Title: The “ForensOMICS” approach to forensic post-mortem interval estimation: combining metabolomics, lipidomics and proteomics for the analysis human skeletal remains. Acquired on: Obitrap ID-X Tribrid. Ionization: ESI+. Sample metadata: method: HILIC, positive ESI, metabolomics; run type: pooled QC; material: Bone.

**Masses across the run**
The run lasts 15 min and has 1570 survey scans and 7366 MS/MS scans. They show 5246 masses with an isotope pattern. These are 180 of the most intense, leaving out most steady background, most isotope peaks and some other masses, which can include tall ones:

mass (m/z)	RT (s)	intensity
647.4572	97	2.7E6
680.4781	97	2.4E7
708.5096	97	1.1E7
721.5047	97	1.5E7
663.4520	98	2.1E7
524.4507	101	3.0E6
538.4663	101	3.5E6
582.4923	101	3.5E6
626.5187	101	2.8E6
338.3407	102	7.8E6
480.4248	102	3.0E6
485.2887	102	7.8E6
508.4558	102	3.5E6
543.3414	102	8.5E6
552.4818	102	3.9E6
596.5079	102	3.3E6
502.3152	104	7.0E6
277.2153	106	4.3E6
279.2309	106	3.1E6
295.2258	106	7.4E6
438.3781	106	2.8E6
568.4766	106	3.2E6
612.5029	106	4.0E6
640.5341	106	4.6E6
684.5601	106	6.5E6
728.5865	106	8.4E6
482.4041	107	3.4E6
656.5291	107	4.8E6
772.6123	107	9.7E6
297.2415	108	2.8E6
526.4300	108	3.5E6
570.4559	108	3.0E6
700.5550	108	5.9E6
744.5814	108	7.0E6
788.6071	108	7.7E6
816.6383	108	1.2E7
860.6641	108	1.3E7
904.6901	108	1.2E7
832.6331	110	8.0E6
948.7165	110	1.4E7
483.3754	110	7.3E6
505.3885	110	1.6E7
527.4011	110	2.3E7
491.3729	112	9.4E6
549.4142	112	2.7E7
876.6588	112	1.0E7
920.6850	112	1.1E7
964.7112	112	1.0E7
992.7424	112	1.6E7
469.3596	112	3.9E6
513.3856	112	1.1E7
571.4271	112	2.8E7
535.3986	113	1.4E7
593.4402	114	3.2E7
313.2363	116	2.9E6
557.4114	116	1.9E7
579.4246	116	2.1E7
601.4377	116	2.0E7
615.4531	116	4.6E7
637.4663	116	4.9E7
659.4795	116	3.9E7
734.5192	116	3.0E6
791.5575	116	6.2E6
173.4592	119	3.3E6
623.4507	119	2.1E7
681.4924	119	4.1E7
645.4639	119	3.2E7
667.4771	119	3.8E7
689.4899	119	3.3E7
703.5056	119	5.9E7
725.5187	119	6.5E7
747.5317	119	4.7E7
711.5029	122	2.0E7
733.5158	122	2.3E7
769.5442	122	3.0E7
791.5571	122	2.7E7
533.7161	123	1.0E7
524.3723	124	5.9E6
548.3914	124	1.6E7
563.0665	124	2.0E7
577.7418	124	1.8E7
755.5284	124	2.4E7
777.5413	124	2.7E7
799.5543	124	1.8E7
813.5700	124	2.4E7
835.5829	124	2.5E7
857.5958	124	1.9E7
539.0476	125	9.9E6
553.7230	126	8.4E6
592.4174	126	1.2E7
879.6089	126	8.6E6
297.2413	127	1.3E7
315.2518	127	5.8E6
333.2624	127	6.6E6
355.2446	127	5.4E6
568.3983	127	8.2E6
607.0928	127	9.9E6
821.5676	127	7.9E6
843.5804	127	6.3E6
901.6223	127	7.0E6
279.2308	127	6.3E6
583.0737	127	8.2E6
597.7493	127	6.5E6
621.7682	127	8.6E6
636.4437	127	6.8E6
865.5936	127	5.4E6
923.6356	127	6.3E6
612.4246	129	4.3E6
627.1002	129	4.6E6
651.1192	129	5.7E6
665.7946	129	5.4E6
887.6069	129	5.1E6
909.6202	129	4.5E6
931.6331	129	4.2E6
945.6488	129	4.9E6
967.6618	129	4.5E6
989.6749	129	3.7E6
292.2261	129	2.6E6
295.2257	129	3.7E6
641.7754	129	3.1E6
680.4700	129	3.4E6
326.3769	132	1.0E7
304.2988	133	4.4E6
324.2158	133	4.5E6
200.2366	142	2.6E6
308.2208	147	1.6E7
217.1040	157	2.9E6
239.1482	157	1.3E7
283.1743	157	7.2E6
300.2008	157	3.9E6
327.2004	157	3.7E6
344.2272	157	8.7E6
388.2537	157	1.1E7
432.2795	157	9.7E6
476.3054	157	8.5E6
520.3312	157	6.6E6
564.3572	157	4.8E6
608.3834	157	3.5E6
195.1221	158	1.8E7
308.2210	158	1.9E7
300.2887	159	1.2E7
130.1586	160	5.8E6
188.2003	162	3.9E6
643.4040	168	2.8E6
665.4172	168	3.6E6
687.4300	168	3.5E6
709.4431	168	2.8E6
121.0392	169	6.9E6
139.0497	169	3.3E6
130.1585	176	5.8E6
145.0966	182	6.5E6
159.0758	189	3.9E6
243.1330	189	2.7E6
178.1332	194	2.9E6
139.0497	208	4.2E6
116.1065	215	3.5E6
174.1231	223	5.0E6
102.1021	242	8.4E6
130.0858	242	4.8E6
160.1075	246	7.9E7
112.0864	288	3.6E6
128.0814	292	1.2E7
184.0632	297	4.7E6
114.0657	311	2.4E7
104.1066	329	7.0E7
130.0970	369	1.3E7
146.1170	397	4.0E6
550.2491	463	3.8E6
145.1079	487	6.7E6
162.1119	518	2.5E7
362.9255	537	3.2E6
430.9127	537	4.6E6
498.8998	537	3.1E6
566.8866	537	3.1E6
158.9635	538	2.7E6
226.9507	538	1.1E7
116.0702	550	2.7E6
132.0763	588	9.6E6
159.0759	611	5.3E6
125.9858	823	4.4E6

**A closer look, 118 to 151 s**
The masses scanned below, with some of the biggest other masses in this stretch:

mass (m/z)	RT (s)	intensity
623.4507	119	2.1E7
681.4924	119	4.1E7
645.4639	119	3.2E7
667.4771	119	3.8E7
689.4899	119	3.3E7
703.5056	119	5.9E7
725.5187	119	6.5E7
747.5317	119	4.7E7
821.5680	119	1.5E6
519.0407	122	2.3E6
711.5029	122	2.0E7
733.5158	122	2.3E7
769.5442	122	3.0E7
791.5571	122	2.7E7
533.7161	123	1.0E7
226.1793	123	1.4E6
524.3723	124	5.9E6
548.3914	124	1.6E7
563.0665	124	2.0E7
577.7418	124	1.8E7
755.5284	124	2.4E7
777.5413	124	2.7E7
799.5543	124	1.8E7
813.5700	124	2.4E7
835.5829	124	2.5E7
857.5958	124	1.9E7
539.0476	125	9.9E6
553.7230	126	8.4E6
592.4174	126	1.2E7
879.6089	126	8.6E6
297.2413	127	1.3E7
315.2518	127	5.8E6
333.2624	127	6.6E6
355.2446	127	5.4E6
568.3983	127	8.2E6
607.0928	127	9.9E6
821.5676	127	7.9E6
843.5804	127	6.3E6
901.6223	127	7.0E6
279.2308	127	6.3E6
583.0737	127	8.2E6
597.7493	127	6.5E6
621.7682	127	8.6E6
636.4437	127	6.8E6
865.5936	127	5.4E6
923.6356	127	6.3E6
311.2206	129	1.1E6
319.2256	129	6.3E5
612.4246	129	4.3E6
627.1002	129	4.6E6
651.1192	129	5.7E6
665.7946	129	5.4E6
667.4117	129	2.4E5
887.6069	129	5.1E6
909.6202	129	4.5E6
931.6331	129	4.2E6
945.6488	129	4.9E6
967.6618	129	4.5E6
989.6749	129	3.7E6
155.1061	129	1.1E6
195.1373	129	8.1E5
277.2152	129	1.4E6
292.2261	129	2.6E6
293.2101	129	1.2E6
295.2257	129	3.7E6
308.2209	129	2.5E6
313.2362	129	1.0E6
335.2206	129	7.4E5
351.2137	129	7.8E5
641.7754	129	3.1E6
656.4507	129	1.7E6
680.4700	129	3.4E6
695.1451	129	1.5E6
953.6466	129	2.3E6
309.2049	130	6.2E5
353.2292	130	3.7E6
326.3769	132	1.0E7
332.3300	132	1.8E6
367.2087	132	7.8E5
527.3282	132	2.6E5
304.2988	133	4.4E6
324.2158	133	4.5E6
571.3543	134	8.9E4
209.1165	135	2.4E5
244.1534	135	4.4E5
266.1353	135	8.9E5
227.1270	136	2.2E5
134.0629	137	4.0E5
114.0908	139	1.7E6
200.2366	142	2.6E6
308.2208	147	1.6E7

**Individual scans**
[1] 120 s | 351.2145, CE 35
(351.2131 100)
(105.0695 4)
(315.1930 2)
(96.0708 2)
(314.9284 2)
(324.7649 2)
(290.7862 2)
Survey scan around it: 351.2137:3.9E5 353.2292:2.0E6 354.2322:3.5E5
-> Mass differences fit 2 H2O to 315.1930. Ion formula C20H31O5+; adduct and structure open. This scan alone may not settle the call.

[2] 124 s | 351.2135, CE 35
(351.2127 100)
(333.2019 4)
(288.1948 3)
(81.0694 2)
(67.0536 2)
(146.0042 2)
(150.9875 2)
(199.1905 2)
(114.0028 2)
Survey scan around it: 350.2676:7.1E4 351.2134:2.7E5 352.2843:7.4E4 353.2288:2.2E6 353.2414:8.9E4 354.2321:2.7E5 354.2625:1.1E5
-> Mass differences fit H2O to 333.2019. Ion formula C18H32NaO5+; adduct and structure open. This ion alone may not settle the call.

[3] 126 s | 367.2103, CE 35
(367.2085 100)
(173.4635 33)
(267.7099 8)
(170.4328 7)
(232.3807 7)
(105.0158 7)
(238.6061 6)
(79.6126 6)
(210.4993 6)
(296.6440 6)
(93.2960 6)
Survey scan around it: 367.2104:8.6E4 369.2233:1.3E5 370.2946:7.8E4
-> Best ion formula, uncertain: C20H31O6+. This scan alone may not settle the call.

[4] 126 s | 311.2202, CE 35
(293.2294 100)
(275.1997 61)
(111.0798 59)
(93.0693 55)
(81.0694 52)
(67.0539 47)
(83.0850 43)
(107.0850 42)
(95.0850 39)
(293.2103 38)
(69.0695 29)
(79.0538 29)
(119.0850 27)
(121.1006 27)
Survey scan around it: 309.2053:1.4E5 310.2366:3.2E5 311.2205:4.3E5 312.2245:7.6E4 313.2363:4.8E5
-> Mass differences fit H2O to 293.2103, 2 H2O to 275.1997. Peaks explained: 275.1997 C18H27O2+, 111.0798 C7H11O+, 93.0693 C7H9+, 83.0850 C6H11+, 81.0694 C6H9+, 67.0539 C5H7+. Ion formula C18H31O4+; adduct and structure open. Likely class: Fatty Acyls.

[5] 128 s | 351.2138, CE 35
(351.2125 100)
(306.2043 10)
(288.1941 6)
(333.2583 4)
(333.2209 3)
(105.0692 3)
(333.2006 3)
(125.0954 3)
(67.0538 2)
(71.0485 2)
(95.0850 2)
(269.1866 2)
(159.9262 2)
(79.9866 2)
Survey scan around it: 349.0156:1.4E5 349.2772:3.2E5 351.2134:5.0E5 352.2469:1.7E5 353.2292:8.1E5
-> No confident match or formula.

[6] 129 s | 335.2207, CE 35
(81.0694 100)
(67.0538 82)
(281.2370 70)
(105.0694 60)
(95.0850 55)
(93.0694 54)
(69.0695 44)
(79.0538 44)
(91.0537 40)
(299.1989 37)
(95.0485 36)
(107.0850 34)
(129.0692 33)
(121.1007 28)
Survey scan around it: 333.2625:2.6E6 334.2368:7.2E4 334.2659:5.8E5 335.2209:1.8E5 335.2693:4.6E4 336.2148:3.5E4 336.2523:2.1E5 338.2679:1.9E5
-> Mass differences fit 2 H2O to 299.1989.

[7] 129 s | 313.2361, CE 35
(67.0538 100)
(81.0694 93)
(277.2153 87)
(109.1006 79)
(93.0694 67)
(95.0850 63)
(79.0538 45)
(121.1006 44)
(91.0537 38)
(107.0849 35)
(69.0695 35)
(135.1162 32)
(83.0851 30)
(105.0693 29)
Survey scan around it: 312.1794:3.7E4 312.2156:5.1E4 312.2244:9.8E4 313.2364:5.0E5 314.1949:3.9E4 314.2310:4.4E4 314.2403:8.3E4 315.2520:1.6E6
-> Mass differences fit 2 H2O to 277.2153.

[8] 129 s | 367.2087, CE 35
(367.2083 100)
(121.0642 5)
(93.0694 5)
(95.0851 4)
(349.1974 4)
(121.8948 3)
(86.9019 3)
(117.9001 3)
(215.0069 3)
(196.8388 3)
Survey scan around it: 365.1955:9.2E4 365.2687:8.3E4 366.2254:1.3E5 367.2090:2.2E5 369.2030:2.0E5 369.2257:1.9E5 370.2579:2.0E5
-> Mass differences fit H2O to 349.1974. Best ion formula, uncertain: C20H31O6+. This scan alone may not settle the call.

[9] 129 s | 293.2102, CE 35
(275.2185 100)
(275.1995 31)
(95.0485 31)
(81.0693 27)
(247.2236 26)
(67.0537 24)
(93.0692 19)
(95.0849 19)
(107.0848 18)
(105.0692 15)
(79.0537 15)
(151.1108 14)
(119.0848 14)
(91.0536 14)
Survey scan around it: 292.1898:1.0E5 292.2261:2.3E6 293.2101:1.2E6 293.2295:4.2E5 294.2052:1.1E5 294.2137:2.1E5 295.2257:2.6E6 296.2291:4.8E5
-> Elutes with scan 4, whose fragments include this mass, so it may be a piece broken off in the ion source. Going by this scan only: Mass differences fit H2O to 275.1995.

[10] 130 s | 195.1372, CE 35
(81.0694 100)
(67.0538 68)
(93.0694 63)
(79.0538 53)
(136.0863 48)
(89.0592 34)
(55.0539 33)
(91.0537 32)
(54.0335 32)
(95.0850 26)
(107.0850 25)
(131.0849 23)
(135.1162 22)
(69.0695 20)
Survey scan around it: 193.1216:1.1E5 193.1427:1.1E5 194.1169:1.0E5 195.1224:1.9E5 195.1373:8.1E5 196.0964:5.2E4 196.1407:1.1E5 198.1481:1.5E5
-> Fragments: 81.0694 C6H9+, 67.0538 C5H7+. Ion formula C12H19O2+; adduct and structure open.

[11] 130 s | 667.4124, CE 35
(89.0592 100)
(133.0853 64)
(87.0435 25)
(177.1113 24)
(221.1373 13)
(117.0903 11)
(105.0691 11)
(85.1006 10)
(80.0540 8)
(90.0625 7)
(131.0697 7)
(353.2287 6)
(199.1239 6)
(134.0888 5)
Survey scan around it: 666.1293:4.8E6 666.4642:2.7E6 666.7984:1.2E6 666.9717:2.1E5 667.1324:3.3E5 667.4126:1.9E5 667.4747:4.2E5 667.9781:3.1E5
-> No annotation. The spectrum may be mixed.

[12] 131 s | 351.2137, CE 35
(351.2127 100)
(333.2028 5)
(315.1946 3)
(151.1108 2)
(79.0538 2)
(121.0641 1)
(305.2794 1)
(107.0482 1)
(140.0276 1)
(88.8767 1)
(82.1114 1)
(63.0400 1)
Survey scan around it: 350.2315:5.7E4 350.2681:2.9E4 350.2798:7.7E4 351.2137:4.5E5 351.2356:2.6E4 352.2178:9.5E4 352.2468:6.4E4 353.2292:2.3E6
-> Mass differences fit H2O to 333.2028. Best ion formula, uncertain: C18H32NaO5+. This ion alone may not settle the call.

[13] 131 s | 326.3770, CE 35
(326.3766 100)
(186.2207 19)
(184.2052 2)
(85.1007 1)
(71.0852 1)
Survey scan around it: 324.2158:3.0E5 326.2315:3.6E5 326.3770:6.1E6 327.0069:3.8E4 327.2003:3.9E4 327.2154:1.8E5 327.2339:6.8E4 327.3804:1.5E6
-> Fragments: 186.2207 C12H28N+, 184.2052 C12H26N+, 85.1007 C6H13+, 71.0852 C5H11+. Didecyl-dimethylammonium, CCCCCCCCCC[N+](C)(C)CCCCCCCCCC or a close isomer (C22H48N, [M]+). Likely class: Organonitrogen compounds.

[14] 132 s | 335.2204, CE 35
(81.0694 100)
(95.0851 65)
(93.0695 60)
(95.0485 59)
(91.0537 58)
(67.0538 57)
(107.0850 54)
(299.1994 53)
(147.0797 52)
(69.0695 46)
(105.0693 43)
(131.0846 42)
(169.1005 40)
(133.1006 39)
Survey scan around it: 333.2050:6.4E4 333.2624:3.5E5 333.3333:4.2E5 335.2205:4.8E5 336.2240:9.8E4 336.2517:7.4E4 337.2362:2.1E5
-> Mass differences fit 2 H2O to 299.1994. Fragments: 95.0851 C7H11+, 81.0694 C6H9+. Likely formula C20H30O4 ([M+H]+, ion C20H31O4+).

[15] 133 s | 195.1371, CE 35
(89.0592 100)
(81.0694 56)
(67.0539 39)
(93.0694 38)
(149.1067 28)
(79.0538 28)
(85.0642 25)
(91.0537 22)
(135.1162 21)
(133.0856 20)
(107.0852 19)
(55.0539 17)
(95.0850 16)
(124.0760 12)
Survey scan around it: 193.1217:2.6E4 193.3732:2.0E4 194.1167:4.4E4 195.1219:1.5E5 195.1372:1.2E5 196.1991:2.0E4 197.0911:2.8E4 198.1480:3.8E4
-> Fragments: 93.0694 C7H9+, 91.0537 C7H7+, 85.0642 C5H9O+, 81.0694 C6H9+, 79.0538 C6H7+, 67.0539 C5H7+. Likely formula C12H18O2 ([M+H]+, ion C12H19O2+). The spectrum may be mixed.

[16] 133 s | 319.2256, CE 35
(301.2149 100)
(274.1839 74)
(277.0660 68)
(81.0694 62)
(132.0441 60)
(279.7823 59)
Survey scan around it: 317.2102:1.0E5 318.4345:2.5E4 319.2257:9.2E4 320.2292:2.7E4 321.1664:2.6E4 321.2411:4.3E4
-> Mass differences fit H2O to 301.2149. Assigned product ions: 301.2149 C20H29O2+, 81.0694 C6H9+. Best ion formula, uncertain: C20H31O3+.

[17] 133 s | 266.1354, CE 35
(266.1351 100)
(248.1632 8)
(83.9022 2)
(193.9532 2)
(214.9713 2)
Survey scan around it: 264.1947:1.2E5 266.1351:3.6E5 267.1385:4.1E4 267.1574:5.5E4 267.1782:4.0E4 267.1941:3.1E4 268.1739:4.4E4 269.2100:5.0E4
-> Ion formula C12H21NNaO4+; adduct and structure open. This ion alone may not settle the call.

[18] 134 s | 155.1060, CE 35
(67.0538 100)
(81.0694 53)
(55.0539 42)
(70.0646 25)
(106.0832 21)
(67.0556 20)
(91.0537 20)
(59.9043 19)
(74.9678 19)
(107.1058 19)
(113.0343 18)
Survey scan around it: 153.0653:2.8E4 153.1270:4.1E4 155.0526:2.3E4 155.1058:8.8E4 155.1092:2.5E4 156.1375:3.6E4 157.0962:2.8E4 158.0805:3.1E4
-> Unassigned.

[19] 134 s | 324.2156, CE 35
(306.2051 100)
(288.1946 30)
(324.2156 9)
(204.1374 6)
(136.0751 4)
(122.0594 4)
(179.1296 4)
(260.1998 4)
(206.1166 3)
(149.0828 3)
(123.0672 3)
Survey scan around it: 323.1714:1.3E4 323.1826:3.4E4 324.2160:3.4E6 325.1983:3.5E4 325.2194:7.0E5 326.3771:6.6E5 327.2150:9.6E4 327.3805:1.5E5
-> Peaks explained: 306.2051 C18H28NO3+, 288.1946 C18H26NO2+, 204.1374 C13H18NO+, 136.0751 C8H10NO+, 122.0594 C7H8NO+. Likely formula C18H29NO4 ([M+H]+, ion C18H30NO4+).

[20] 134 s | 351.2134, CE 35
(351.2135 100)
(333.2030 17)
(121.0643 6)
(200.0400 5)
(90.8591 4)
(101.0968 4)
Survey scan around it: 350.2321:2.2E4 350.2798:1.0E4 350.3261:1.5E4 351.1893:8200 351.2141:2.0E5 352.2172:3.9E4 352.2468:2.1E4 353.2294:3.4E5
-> Mass differences fit H2O to 333.2030. Best ion formula, uncertain: C18H32NaO5+. This ion alone may not settle the call.

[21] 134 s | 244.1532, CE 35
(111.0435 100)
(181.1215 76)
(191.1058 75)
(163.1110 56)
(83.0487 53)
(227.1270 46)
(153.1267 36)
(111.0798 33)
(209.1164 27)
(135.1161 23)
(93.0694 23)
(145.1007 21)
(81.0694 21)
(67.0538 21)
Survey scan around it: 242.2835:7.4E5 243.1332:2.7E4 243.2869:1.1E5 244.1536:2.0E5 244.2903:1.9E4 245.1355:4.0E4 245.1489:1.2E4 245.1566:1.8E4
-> Peaks explained: 191.1058 C12H15O2+, 181.1215 C11H17O2+, 111.0435 C6H7O2+. Ion formula C12H22NO4+; adduct and structure open.

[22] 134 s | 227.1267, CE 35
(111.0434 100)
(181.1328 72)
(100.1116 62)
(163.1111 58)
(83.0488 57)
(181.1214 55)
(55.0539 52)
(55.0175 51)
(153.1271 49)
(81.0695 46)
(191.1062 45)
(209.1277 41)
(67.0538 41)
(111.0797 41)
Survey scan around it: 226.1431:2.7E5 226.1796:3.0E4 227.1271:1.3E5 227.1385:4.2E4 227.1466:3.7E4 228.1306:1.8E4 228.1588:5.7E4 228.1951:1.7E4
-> Comes out with scan 21, whose fragments include this mass, so it may be a piece broken off in the ion source. From this scan alone: Mass differences fit CH2O2 to 181.1214, CH2O2 + H2O to 163.1111, C2H2O3 to 153.1271, C6H10O4 to 81.0695. Fragments: 163.1111 C11H15O+, 111.0434 C6H7O2+. Best ion formula, uncertain: C12H19O4+.

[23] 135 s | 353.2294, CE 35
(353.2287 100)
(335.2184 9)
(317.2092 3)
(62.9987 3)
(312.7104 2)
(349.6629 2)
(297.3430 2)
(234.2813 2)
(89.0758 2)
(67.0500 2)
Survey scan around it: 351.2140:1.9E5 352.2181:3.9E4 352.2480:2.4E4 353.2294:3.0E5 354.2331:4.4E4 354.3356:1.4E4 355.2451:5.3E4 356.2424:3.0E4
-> Mass differences fit H2O to 335.2184. Best ion formula, uncertain: C18H34NaO5+. This ion alone may not settle the call.

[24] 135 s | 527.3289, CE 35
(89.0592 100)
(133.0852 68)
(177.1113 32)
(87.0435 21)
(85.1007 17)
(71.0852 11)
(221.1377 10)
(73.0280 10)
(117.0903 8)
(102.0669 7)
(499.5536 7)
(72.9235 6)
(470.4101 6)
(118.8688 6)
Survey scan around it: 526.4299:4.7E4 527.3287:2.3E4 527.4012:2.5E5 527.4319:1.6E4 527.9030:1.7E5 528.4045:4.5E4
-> No confident match or formula. The spectrum may be mixed.

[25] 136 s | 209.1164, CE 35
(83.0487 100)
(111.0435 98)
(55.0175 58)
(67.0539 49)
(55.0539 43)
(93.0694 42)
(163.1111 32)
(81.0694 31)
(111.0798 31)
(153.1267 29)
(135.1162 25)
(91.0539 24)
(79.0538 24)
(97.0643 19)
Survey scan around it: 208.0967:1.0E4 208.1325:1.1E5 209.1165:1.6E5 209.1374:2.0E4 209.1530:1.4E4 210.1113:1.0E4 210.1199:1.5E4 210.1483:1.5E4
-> Elutes with scan 21, which has this ion among its fragments, so it may be a piece formed before the scan. From this scan alone: Peaks explained: 111.0435 C6H7O2+, 83.0487 C5H7O+. Ion formula C12H17O3+; adduct and structure open.

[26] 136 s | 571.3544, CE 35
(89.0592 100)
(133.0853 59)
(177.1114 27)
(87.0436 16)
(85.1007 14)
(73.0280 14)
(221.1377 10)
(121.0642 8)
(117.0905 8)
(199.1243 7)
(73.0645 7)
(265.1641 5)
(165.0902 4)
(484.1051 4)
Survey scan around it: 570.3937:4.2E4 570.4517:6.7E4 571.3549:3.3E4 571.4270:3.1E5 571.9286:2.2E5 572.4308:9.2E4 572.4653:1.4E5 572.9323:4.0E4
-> Unassigned. The spectrum may be mixed.

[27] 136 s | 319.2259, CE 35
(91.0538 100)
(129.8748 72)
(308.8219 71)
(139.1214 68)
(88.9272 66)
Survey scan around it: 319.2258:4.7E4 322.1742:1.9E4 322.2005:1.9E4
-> Ion formula C20H31O3+; adduct and structure open. Some main peaks are unassigned, so the spectrum may be mixed.

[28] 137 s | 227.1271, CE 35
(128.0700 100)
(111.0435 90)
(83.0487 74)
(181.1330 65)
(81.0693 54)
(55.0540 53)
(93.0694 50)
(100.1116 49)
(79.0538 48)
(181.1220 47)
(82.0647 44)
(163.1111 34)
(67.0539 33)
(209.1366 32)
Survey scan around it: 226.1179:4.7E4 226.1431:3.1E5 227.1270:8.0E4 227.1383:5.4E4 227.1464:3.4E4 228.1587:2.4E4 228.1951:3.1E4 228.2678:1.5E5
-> Elutes with scan 21, which has this ion among its fragments, so it may be a piece broken off in the ion source. Without that clue: Mass differences fit CH2O2 to 181.1220, CH2O2 + H2O to 163.1111, C6H10O4 to 81.0693. The spectrum may be mixed.

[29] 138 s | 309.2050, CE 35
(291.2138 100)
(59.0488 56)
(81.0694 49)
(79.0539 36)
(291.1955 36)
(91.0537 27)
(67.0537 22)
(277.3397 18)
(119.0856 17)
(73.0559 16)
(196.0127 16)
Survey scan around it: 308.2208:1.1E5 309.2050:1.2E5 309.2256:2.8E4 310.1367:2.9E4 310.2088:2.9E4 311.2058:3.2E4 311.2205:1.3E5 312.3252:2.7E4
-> Fragments: 119.0856 C9H11+, 91.0537 C7H7+, 81.0694 C6H9+, 79.0539 C6H7+, 67.0537 C5H7+, 59.0488 C3H7O+. Best ion formula, uncertain: C18H29O4+.
Chance of each structure for C18H28O4 [M+H]+:
CCCCCC1CCCC2(C)OC3C=CC(=O)OC3CC2O1 0.14
CCC(O)C=CC1C=CC(=O)C1CCCCCCCC(=O)O 0.06
other 0.80

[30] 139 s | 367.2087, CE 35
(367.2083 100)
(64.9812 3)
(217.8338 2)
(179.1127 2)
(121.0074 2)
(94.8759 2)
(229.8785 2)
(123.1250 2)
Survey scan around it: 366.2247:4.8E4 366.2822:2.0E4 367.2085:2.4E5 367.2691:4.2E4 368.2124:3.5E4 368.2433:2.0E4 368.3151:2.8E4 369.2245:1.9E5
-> Best ion formula, uncertain: C18H32NaO6+. This scan alone may not settle the call.

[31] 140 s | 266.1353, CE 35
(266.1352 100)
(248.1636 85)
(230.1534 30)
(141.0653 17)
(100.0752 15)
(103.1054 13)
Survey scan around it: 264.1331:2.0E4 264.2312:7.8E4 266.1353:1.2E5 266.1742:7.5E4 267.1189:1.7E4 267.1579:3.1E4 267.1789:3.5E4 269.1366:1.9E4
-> Ion formula C12H21NNaO4+; adduct and structure open. This ion alone may not settle the call.

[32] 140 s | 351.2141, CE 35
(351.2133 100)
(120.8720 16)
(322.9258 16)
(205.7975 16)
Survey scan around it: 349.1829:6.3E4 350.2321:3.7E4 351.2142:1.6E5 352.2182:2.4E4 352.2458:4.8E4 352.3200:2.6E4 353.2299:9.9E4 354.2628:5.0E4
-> Best ion formula, uncertain: C20H31O5+. This scan alone may not settle the call.

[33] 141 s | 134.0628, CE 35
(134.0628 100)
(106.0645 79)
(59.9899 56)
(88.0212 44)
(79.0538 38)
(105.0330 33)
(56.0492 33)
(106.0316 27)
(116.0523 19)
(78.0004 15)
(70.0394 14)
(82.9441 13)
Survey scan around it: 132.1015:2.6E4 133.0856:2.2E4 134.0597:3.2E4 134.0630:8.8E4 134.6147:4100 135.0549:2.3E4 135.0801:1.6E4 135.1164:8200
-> Mass differences fit H2O to 116.0523, C2H4 to 106.0316, C2H6O to 88.0212, C4H8 to 78.0004. Likely formula C5H11NOS ([M+H]+, ion C5H12NOS+). This scan alone may not settle the call.

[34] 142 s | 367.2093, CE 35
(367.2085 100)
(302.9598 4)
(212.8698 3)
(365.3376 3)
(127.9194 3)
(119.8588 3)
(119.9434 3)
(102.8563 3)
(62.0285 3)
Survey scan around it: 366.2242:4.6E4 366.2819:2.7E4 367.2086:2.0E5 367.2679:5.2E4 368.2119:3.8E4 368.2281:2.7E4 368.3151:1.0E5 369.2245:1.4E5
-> Best ion formula, uncertain: C18H32NaO6+. This scan alone may not settle the call.

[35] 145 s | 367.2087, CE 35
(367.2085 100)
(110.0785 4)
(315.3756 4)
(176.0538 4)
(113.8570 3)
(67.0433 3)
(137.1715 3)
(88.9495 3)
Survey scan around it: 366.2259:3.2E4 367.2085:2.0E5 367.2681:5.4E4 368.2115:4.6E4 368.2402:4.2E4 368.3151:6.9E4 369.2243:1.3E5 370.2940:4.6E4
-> Best ion formula, uncertain: C18H32NaO6+. This scan alone may not settle the call.

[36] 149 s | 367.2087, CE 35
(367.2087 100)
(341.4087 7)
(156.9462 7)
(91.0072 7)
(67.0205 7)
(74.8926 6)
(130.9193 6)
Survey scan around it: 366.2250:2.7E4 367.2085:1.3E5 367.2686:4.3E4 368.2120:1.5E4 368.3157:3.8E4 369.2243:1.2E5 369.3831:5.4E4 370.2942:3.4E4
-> Best ion formula, uncertain: C18H32NaO6+. This scan alone may not settle the call.

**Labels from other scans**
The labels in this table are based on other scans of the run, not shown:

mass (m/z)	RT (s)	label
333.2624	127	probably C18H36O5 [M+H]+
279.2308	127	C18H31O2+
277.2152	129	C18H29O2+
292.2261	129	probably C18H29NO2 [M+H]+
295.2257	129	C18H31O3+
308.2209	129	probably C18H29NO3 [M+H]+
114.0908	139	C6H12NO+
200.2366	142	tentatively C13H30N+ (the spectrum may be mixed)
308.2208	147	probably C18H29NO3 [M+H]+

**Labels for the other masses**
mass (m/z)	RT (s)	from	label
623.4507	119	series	likely a PEG-type polymer or detergent, in a series with steps of C2H4O
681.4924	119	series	likely a PEG-type polymer or detergent, in a series with steps of C2H4O
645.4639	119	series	likely a PEG-type polymer or detergent, in a series with steps of C2H4O
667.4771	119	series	likely a PEG-type polymer or detergent, in a series with steps of C2H4O
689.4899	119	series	likely a PEG-type polymer or detergent, in a series with steps of C2H4O
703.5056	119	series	likely a PEG-type polymer or detergent, in a series with steps of C2H4O
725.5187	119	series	likely a PEG-type polymer or detergent, in a series with steps of C2H4O
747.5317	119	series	likely a PEG-type polymer or detergent, in a series with steps of C2H4O
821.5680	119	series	likely a PEG-type polymer or detergent, in a series with steps of C2H4O
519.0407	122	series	likely a PEG-type polymer or detergent, in a series with steps of C2H4O
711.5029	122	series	likely a PEG-type polymer or detergent, in a series with steps of C2H4O
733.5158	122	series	likely a PEG-type polymer or detergent, in a series with steps of C2H4O
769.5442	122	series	likely a PEG-type polymer or detergent, in a series with steps of C2H4O
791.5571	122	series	likely a PEG-type polymer or detergent, in a series with steps of C2H4O
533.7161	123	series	likely a PEG-type polymer or detergent, in a series with steps of C2H4O
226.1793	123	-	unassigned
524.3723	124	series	likely a PEG-type polymer or detergent, in a series with steps of C2H4O
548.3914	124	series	likely a PEG-type polymer or detergent, in a series with steps of C2H4O
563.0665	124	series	likely a PEG-type polymer or detergent, in a series with steps of C2H4O
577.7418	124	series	likely a PEG-type polymer or detergent, in a series with steps of C2H4O
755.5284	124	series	likely a PEG-type polymer or detergent, in a series with steps of C2H4O
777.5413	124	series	likely a PEG-type polymer or detergent, in a series with steps of C2H4O
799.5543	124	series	likely a PEG-type polymer or detergent, in a series with steps of C2H4O
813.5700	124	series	likely a PEG-type polymer or detergent, in a series with steps of C2H4O
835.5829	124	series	likely a PEG-type polymer or detergent, in a series with steps of C2H4O
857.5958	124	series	likely a PEG-type polymer or detergent, in a series with steps of C2H4O
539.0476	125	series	likely a PEG-type polymer or detergent, in a series with steps of C2H4O
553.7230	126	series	likely a PEG-type polymer or detergent, in a series with steps of C2H4O
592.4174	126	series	likely a PEG-type polymer or detergent, in a series with steps of C2H4O
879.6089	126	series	likely a PEG-type polymer or detergent, in a series with steps of C2H4O
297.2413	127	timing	probably [M+H-2H2O]+ of the molecule that gives 333.2624 (C18H36O5)
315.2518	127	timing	probably [M+H-H2O]+ of the molecule that gives 333.2624 (C18H36O5)
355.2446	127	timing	probably [M+Na]+ of the molecule that gives 333.2624 (C18H36O5)
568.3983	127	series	likely a PEG-type polymer or detergent, in a series with steps of C2H4O
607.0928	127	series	likely a PEG-type polymer or detergent, in a series with steps of C2H4O
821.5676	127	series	likely a PEG-type polymer or detergent, in a series with steps of C2H4O
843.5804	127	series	likely a PEG-type polymer or detergent, in a series with steps of C2H4O
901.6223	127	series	likely a PEG-type polymer or detergent, in a series with steps of C2H4O
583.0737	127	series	likely a PEG-type polymer or detergent, in a series with steps of C2H4O
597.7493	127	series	likely a PEG-type polymer or detergent, in a series with steps of C2H4O
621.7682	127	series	likely a PEG-type polymer or detergent, in a series with steps of C2H4O
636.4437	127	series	likely a PEG-type polymer or detergent, in a series with steps of C2H4O
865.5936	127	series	likely a PEG-type polymer or detergent, in a series with steps of C2H4O
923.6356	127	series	likely a PEG-type polymer or detergent, in a series with steps of C2H4O
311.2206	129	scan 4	C18H31O4+
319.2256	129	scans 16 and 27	tentatively C20H31O3+
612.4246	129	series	likely a PEG-type polymer or detergent, in a series with steps of C2H4O
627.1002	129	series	likely a PEG-type polymer or detergent, in a series with steps of C2H4O
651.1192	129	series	likely a PEG-type polymer or detergent, in a series with steps of C2H4O
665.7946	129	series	likely a PEG-type polymer or detergent, in a series with steps of C2H4O
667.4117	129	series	likely a PEG-type polymer or detergent, in a series with steps of C2H4O
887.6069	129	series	likely a PEG-type polymer or detergent, in a series with steps of C2H4O
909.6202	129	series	likely a PEG-type polymer or detergent, in a series with steps of C2H4O
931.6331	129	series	likely a PEG-type polymer or detergent, in a series with steps of C2H4O
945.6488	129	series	likely a PEG-type polymer or detergent, in a series with steps of C2H4O
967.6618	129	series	likely a PEG-type polymer or detergent, in a series with steps of C2H4O
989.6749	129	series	likely a PEG-type polymer or detergent, in a series with steps of C2H4O
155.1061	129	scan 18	unassigned
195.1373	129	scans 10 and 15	probably C12H18O2 [M+H]+ (the spectrum may be mixed)
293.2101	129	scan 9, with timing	probably an in-source fragment of the molecule that gives 311.2206 (C18H31O4+)
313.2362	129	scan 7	unassigned
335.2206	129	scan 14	probably C20H30O4 [M+H]+, in a PEG-type series, so probably a contaminant
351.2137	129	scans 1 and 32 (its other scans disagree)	probably C20H31O5+
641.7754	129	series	likely a PEG-type polymer or detergent, in a series with steps of C2H4O
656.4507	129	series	likely a PEG-type polymer or detergent, in a series with steps of C2H4O
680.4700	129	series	likely a PEG-type polymer or detergent, in a series with steps of C2H4O
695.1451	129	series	likely a PEG-type polymer or detergent, in a series with steps of C2H4O
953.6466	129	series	likely a PEG-type polymer or detergent, in a series with steps of C2H4O
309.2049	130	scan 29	tentatively C18H29O4+
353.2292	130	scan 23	tentatively C18H34NaO5+
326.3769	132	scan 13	Didecyl-dimethylammonium or an isomer, C22H48N [M]+, usually a lab contaminant
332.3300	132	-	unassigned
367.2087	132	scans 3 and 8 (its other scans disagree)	tentatively C20H31O6+
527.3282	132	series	likely a PEG-type polymer or detergent, in a series with steps of C2H4O
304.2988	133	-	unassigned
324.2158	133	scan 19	probably C18H29NO4 [M+H]+
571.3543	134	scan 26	unassigned
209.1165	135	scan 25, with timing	C12H17O3+, probably an in-source fragment of the molecule that gives 244.1534 (C12H22NO4+)
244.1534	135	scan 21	C12H22NO4+
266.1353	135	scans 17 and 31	probably C12H21NNaO4+
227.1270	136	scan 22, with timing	C12H19O4+, probably an in-source fragment of the molecule that gives 244.1534 (C12H22NO4+)
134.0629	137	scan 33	probably C5H11NOS [M+H]+

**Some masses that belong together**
- At 127 s, 4 masses probably come from one molecule, C18H36O5: 333.2624 [M+H]+, 355.2446 [M+Na]+, 315.2518 [M+H-H2O]+ and 297.2413 [M+H-2H2O]+.